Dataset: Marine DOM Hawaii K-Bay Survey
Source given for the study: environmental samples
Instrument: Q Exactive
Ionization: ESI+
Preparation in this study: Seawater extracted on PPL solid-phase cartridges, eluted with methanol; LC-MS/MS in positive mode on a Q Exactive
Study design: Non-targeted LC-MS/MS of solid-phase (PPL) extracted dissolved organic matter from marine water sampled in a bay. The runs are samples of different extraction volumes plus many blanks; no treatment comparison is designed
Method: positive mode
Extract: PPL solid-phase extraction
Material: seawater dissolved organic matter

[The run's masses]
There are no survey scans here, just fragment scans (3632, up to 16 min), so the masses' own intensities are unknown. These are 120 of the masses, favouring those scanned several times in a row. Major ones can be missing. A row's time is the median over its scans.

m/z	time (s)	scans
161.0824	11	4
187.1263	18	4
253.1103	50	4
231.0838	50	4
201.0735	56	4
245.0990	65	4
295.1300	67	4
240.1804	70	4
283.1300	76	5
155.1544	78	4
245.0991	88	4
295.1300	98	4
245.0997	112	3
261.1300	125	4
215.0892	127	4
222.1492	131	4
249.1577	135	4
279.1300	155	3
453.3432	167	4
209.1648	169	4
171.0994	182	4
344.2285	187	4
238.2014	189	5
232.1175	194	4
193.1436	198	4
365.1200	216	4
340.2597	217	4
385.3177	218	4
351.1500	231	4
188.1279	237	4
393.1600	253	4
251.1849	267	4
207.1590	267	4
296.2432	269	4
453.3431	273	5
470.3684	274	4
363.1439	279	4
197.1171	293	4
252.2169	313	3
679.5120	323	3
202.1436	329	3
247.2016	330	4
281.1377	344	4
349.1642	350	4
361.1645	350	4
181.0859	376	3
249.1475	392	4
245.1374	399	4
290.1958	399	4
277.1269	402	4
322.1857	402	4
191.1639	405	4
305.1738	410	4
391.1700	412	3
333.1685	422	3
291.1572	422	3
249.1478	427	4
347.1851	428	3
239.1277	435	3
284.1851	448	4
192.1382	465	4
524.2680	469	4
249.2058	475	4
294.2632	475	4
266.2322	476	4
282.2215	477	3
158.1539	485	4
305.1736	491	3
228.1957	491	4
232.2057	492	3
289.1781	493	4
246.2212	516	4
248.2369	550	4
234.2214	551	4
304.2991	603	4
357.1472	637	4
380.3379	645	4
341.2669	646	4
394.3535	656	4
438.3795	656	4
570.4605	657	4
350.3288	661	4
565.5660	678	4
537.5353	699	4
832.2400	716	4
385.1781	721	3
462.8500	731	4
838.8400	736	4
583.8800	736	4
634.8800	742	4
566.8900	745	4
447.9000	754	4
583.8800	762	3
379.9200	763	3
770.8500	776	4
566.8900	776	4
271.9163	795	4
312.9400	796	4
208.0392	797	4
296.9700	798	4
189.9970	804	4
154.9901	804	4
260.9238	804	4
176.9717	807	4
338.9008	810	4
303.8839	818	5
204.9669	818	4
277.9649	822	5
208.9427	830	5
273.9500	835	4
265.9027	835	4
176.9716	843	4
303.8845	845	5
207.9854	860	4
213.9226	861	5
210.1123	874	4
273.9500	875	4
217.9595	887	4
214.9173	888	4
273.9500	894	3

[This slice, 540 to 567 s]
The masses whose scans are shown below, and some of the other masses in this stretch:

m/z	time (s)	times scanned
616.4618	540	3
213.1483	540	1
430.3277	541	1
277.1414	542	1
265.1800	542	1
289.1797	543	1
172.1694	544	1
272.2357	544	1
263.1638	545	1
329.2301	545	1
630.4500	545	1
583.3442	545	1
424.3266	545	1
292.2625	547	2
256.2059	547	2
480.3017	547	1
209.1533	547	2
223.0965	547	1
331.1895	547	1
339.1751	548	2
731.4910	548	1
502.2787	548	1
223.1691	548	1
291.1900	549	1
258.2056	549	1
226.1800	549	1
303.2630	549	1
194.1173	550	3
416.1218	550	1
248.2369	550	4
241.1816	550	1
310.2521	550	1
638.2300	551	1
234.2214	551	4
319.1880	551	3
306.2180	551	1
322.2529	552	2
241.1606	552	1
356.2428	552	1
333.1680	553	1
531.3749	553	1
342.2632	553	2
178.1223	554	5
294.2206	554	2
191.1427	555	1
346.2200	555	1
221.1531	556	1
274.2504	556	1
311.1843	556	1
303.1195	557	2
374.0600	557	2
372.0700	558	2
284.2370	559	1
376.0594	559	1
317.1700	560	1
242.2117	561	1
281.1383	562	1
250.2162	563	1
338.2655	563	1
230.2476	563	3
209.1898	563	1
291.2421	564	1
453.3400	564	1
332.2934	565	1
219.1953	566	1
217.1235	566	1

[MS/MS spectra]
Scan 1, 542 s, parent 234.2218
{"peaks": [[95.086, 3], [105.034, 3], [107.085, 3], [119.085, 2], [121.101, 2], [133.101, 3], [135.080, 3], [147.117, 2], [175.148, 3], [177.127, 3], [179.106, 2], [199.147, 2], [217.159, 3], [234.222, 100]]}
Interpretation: Tentative composition C16H28N+. The call may need more than this one scan.

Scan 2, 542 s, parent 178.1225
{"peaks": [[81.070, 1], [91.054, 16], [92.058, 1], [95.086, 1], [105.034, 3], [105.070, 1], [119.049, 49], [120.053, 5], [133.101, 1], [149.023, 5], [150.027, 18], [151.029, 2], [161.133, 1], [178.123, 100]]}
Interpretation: Composition C11H16NO+; not identified further.
Peak assignments:
178.123 C11H16NO+ precursor
119.049 C8H7O+
105.034 C7H5O+
91.054 C7H7+
Candidates for C11H16NO [M]+, with the chance of each:
trimethyl(phenacyl)azanium, C[N+](C)(C)CC(=O)c1ccccc1 (51%)
something else (49%)

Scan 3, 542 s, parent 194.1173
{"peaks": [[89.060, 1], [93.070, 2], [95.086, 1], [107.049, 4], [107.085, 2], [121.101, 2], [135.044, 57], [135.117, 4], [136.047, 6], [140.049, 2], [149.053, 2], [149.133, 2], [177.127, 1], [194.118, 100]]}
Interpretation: Composition C11H16NO2+; not identified further.
Peak assignments:
194.118 C11H16NO2+ precursor
135.117 C10H15+
135.044 C8H7O2+
107.049 C7H7O+

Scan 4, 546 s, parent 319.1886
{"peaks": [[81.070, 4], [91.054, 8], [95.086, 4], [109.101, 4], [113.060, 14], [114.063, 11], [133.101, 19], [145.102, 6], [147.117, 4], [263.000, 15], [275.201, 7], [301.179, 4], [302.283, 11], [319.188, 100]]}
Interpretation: Tentative composition C19H27O4+. A better scan would help confirm this.
Peak assignments:
319.188 C19H27O4+ precursor
301.179 C19H25O3+
275.201 C18H27O2+
147.117 C11H15+
145.102 C11H13+
133.101 C10H13+
113.060 C6H9O2+
109.101 C8H13+
95.086 C7H11+
91.054 C7H7+
81.070 C6H9+

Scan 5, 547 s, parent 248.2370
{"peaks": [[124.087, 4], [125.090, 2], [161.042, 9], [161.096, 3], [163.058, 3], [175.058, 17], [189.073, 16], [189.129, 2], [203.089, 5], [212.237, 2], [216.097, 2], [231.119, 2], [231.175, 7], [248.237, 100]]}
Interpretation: No confident match or formula.

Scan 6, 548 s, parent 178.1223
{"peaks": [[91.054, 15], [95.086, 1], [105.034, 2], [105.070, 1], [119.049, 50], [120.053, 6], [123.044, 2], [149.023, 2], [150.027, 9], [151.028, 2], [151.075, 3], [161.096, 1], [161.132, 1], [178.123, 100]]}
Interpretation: Composition C11H16NO+; not identified further.
Peak assignments:
178.123 C11H16NO+ precursor
119.049 C8H7O+
105.034 C7H5O+
91.054 C7H7+
Candidates for C11H16NO [M]+, with the chance of each:
trimethyl(phenacyl)azanium, C[N+](C)(C)CC(=O)c1ccccc1 (51%)
something else (49%)

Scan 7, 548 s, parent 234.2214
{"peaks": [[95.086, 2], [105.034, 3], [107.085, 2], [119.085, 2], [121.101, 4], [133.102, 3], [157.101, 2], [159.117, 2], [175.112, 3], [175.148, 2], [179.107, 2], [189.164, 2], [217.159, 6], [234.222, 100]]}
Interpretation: Tentative composition C16H28N+. The call may need more than this one scan.

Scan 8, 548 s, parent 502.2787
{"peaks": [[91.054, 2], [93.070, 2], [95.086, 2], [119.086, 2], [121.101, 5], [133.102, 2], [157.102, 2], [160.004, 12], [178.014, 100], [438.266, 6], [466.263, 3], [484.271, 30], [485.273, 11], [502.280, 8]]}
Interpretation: Tentative composition C28H40NO7+.
Peak assignments:
502.280 C28H40NO7+ precursor
484.271 C28H38NO6+
438.266 C27H36NO4+
121.101 C9H13+

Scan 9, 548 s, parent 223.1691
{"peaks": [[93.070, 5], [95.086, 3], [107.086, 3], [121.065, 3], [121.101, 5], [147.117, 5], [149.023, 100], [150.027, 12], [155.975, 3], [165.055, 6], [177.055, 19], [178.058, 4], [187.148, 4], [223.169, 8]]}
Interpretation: Composition C14H23O2+; not identified further. A better scan would help confirm this. Much of the strong signal is not assigned to this ion.

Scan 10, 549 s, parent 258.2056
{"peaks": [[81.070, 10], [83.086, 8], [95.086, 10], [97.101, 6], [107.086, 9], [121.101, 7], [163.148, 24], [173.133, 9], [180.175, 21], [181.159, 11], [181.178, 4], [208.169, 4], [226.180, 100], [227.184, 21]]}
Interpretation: C14H28NO3+; most likely C14H27NO3 as [M+H]+. No structure assigned. Likely class: Fatty Acyls.
Peak assignments:
226.180 C13H24NO2+
208.169 C13H22NO+
181.159 C12H21O+
180.175 C12H22N+
173.133 C13H17+
163.148 C12H19+
121.101 C9H13+
107.086 C8H11+
97.101 C7H13+
95.086 C7H11+
83.086 C6H11+
81.070 C6H9+
Candidates for C14H27NO3 [M+H]+, with the chance of each:
COC(=O)CCCCCCCCCCCC(N)=O (in silico) (9%)
14-amino-14-oxotetradecanoic acid, NC(=O)CCCCCCCCCCCCC(=O)O (in silico) (3%)
something else (88%)

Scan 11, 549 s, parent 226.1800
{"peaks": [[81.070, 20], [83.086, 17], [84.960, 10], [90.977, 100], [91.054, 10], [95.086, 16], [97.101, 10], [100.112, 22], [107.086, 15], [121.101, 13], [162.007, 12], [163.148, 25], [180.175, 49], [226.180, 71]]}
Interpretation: Tentative composition C13H24NO2+.
Peak assignments:
226.180 C13H24NO2+ precursor
180.175 C12H22N+
163.148 C12H19+
121.101 C9H13+
107.086 C8H11+
100.112 C6H14N+
97.101 C7H13+
95.086 C7H11+
91.054 C7H7+
83.086 C6H11+
81.070 C6H9+

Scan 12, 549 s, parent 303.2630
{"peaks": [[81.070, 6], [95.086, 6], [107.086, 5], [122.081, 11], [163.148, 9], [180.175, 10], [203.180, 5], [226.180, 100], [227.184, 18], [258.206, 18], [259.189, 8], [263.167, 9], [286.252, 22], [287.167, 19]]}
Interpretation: Tentatively Gly-C14:0, CCCCCCCCCCCCCC(=O)NCC(=O)O or a related isomer (C16H31NO3, [M+NH4]+).
Peak assignments:
258.206 C14H28NO3+
226.180 C13H24NO2+
203.180 C15H23+
163.148 C12H19+
122.081 C4H12NO3+
107.086 C8H11+
95.086 C7H11+
81.070 C6H9+
Candidates for C16H31NO3 [M+NH4]+, with the chance of each:
Gly-C14:0, CCCCCCCCCCCCCC(=O)NCC(=O)O (9%)
CC(C)NC(=O)CCCCCCCCCCCC(=O)O (in silico) (3%)
something else (88%)

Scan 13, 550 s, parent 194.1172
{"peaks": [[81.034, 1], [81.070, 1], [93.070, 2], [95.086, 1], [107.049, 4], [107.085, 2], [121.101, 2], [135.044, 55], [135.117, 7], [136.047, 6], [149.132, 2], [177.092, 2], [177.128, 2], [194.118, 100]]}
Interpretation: Composition C11H16NO2+; not identified further.
Peak assignments:
194.118 C11H16NO2+ precursor
135.117 C10H15+
135.044 C8H7O2+
107.085 C8H11+
107.049 C7H7O+

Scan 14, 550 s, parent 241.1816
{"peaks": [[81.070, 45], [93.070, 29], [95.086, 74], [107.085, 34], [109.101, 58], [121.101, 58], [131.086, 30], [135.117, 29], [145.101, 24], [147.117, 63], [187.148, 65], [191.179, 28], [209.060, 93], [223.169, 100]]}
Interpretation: Composition C14H25O3+; not identified further.
Peak assignments:
223.169 C14H23O2+
187.148 C14H19+
147.117 C11H15+
145.101 C11H13+
135.117 C10H15+
131.086 C10H11+
121.101 C9H13+
109.101 C8H13+
107.085 C8H11+
95.086 C7H11+
93.070 C7H9+
81.070 C6H9+

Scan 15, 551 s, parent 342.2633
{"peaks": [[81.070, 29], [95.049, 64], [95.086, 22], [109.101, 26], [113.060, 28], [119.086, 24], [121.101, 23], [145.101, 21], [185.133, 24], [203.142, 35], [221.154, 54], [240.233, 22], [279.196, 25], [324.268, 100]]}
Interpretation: Small ions: 121.101 C9H13+, 119.086 C9H11+, 109.101 C8H13+, 95.086 C7H11+, 81.070 C6H9+.

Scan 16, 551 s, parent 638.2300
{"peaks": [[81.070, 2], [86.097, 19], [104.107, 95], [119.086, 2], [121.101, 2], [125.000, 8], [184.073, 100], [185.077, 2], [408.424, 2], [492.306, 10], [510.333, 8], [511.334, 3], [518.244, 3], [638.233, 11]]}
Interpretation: Small ions: 104.107 C5H14NO+, 86.097 C5H12N+.

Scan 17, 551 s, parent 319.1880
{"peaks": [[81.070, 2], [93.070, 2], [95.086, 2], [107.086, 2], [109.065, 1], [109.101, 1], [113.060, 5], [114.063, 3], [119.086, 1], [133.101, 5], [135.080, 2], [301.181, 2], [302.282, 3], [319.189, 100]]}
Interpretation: Tentative composition C19H27O4+. A better scan would help confirm this.
Peak assignments:
319.189 C19H27O4+ precursor
301.181 C19H25O3+
135.080 C9H11O+
133.101 C10H13+
119.086 C9H11+
113.060 C6H9O2+
109.101 C8H13+
109.065 C7H9O+
107.086 C8H11+
95.086 C7H11+
93.070 C7H9+
81.070 C6H9+

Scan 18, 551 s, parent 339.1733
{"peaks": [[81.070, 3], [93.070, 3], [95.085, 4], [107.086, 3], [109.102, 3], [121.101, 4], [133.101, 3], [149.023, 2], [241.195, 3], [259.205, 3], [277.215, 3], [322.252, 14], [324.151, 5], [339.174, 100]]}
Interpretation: Neutral losses: H3PO4 to 241.195. Small ions: 133.101 C10H13+, 121.101 C9H13+, 109.102 C8H13+, 107.086 C8H11+, 95.085 C7H11+, 93.070 C7H9+, 81.070 C6H9+.

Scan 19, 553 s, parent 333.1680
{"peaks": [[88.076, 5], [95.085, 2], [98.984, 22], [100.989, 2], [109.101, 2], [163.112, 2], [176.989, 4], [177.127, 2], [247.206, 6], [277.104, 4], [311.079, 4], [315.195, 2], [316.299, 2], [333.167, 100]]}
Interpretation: Tentative composition C17H26NaO5+. A better scan would help confirm this.
Peak assignments:
333.167 C17H26NaO5+ precursor
277.104 C13H18NaO5+
177.127 C12H17O+
163.112 C11H15O+
109.101 C8H13+
95.085 C7H11+

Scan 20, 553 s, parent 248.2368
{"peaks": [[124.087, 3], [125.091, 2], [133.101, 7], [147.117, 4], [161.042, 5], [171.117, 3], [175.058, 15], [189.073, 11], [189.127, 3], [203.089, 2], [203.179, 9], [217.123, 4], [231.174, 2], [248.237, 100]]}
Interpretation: Neutral losses: C2H7N to 203.179. Small ions: 147.117 C11H15+, 133.101 C10H13+.

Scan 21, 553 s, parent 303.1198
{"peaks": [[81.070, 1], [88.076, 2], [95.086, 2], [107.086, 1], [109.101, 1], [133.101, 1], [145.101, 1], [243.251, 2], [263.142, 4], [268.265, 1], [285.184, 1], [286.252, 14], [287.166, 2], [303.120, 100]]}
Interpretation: C15H20NaO5+; most likely C15H20O5 as [M+Na]+. No structure assigned.

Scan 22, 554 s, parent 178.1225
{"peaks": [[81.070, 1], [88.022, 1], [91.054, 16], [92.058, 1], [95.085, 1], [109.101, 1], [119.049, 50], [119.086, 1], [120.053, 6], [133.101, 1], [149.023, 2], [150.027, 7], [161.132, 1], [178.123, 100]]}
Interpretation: Composition C11H16NO+; not identified further.
Peak assignments:
178.123 C11H16NO+ precursor
119.049 C8H7O+
91.054 C7H7+
Candidates for C11H16NO [M]+, with the chance of each:
trimethyl(phenacyl)azanium, C[N+](C)(C)CC(=O)c1ccccc1 (51%)
something else (49%)

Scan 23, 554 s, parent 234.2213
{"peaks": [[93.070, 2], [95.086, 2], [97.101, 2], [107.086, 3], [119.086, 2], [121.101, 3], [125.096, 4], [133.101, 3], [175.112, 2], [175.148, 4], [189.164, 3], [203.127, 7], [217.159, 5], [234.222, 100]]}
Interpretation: Tentative composition C16H28N+. The call may need more than this one scan.

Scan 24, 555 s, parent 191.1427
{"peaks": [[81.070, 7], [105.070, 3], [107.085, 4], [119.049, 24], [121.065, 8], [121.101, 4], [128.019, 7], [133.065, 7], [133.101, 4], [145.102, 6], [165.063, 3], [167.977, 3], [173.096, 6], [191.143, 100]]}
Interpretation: Composition C13H19O+; not identified further.
Peak assignments:
191.143 C13H19O+ precursor
145.102 C11H13+
133.101 C10H13+
133.065 C9H9O+
121.101 C9H13+
121.065 C8H9O+
119.049 C8H7O+
107.085 C8H11+
105.070 C8H9+
81.070 C6H9+

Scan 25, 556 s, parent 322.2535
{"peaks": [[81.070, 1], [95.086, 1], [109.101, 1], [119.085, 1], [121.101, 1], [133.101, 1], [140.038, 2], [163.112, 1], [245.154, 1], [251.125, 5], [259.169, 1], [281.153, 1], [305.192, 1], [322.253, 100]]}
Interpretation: Small ions: 133.101 C10H13+, 121.101 C9H13+, 119.085 C9H11+, 109.101 C8H13+, 95.086 C7H11+, 81.070 C6H9+.

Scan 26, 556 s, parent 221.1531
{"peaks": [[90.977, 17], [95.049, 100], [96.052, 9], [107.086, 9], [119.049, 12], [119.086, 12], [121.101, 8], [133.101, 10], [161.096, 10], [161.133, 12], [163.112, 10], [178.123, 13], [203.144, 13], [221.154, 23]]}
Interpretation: Composition C14H21O2+; not identified further.
Peak assignments:
221.154 C14H21O2+ precursor
203.144 C14H19O+
163.112 C11H15O+
161.133 C12H17+
161.096 C11H13O+
133.101 C10H13+
121.101 C9H13+
119.086 C9H11+
119.049 C8H7O+
107.086 C8H11+
95.049 C6H7O+

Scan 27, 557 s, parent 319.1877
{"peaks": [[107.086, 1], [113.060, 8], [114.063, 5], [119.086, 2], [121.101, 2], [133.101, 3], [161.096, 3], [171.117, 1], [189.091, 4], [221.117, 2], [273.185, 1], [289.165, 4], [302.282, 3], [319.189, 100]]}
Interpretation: Tentative composition C17H28NaO4+.
Peak assignments:
319.189 C17H28NaO4+ precursor
221.117 C13H17O3+
171.117 C13H15+
161.096 C11H13O+
133.101 C10H13+
121.101 C9H13+
119.086 C9H11+
113.060 C6H9O2+
107.086 C8H11+

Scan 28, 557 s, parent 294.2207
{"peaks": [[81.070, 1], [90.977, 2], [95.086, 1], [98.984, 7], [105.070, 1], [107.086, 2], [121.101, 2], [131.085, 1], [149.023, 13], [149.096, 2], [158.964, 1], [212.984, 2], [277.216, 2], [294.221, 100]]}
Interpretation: Small ions: 131.085 C10H11+, 121.101 C9H13+, 107.086 C8H11+, 105.070 C8H9+, 95.086 C7H11+, 81.070 C6H9+.

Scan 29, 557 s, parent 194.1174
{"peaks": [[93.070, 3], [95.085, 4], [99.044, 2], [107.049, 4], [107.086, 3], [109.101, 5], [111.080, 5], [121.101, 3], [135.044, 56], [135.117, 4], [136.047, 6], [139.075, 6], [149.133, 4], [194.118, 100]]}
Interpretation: Composition C11H16NO2+; not identified further.
Peak assignments:
194.118 C11H16NO2+ precursor
139.075 C8H11O2+
135.117 C10H15+
135.044 C8H7O2+
121.101 C9H13+
111.080 C7H11O+
109.101 C8H13+
107.086 C8H11+
107.049 C7H7O+
99.044 C5H7O2+
95.085 C7H11+
93.070 C7H9+
Candidates for C11H16NO2 [M]+, with the chance of each:
(4-carboxyphenyl)methyl-trimethylazanium, C[N+](C)(C)Cc1ccc(C(=O)O)cc1 (9%)
C[N+](C)(C)CC(=O)c1ccc(O)cc1 (in silico) (5%)
something else (86%)

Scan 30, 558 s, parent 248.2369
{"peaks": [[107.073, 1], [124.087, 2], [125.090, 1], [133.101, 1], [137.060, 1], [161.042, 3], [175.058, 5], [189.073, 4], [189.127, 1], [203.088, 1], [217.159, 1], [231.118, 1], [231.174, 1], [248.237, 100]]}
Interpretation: Small ions: 133.101 C10H13+.

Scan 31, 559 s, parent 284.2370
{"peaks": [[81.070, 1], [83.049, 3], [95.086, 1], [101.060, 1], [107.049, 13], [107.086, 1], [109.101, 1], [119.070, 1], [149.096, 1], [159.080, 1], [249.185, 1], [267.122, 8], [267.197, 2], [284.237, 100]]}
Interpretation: Small ions: 109.101 C8H13+, 107.086 C8H11+, 95.086 C7H11+, 81.070 C6H9+.

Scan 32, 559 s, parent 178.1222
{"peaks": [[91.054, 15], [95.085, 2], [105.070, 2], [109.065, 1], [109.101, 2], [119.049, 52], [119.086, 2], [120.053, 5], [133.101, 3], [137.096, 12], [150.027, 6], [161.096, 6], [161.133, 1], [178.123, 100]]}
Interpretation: Composition C11H16NO+; not identified further.
Peak assignments:
178.123 C11H16NO+ precursor
161.096 C11H13O+
137.096 C9H13O+
133.101 C10H13+
119.049 C8H7O+
91.054 C7H7+
Candidates for C11H16NO [M]+, with the chance of each:
trimethyl(phenacyl)azanium, C[N+](C)(C)CC(=O)c1ccccc1 (15%)
(2-formylphenyl)methyl-trimethylazanium, C[N+](C)(C)Cc1ccccc1C=O (5%)
something else (80%)

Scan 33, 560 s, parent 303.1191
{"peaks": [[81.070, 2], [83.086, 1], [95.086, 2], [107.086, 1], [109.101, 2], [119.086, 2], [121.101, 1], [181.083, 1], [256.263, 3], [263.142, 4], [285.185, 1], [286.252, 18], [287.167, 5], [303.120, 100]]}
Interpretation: C15H20NaO5+; most likely C15H20O5 as [M+Na]+. No structure assigned.

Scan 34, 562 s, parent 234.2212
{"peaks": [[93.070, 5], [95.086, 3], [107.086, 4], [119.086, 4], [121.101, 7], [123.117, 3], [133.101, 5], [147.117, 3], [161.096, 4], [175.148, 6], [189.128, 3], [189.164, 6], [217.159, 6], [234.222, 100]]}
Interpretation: Tentative composition C16H28N+.
Peak assignments:
234.222 C16H28N+ precursor
189.164 C14H21+
175.148 C13H19+
147.117 C11H15+
133.101 C10H13+
123.117 C9H15+
121.101 C9H13+
119.086 C9H11+
107.086 C8H11+
95.086 C7H11+
93.070 C7H9+

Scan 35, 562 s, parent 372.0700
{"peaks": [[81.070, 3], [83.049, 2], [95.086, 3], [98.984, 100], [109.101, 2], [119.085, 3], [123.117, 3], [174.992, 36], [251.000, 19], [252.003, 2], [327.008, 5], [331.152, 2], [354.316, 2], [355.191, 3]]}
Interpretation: No annotation.

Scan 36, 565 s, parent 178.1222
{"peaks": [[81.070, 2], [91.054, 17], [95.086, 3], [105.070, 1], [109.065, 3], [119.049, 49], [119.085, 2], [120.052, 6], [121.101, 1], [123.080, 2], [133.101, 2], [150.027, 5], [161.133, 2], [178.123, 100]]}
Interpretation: Composition C11H16NO+; not identified further.
Peak assignments:
178.123 C11H16NO+ precursor
119.085 C9H11+
119.049 C8H7O+
109.065 C7H9O+
95.086 C7H11+
91.054 C7H7+
81.070 C6H9+

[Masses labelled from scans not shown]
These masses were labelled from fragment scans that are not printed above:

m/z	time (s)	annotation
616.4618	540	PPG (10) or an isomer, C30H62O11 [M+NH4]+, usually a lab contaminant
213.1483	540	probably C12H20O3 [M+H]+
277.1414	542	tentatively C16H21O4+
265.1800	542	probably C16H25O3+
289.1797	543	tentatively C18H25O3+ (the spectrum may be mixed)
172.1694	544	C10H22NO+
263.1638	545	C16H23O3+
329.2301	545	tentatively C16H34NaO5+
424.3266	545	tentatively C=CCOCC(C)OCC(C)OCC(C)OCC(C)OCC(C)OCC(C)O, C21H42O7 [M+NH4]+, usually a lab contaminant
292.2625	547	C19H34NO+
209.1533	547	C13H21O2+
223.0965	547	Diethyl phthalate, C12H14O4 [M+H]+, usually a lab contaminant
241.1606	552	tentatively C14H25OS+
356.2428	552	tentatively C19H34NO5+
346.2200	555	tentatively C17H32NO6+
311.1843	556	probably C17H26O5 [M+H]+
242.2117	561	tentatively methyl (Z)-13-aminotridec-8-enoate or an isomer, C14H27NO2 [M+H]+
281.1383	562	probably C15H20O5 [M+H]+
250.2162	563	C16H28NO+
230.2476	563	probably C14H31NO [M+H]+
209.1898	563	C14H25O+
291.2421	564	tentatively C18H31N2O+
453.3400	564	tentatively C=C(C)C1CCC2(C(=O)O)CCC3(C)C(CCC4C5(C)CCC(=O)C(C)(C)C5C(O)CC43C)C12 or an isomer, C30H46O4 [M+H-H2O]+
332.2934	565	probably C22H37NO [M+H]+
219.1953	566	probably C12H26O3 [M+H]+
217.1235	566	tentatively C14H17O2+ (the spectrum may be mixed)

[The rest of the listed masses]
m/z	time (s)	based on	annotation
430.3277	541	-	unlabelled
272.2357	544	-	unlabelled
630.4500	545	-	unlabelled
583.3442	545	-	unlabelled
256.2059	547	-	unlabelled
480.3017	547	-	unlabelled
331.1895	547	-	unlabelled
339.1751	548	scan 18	unlabelled
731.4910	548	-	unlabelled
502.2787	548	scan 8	tentatively C28H40NO7+
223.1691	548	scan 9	probably C14H23O2+ (the spectrum may be mixed)
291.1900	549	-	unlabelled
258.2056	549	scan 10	probably C14H27NO3 [M+H]+
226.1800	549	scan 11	tentatively C13H24NO2+
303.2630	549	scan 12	tentatively Gly-C14:0 or an isomer, C16H31NO3 [M+NH4]+
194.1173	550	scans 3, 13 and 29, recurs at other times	C11H16NO2+ (perhaps background, or a peak's tail)
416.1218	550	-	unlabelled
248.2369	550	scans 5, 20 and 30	unlabelled
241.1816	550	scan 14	C14H25O3+
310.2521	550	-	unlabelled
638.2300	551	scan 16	unlabelled
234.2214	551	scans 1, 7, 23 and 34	tentatively C16H28N+
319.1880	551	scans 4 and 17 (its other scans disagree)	tentatively C19H27O4+
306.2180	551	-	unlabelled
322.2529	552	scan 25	unlabelled
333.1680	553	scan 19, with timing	probably [M+Na]+ of the molecule that gives 311.1843 (C17H26O5)
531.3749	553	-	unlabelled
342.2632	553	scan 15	unlabelled
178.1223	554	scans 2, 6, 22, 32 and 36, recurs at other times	C11H16NO+ (perhaps background, or a peak's tail)
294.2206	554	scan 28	unlabelled
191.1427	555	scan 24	C13H19O+
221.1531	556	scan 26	C14H21O2+
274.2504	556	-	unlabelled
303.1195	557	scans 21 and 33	probably C15H20O5 [M+Na]+
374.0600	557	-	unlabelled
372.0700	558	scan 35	unlabelled
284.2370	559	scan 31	unlabelled
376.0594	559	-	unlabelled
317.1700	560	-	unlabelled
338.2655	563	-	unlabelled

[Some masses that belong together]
- At 556 s, 2 masses probably come from one molecule, C17H26O5: 311.1843 [M+H]+ and 333.1680 [M+Na]+.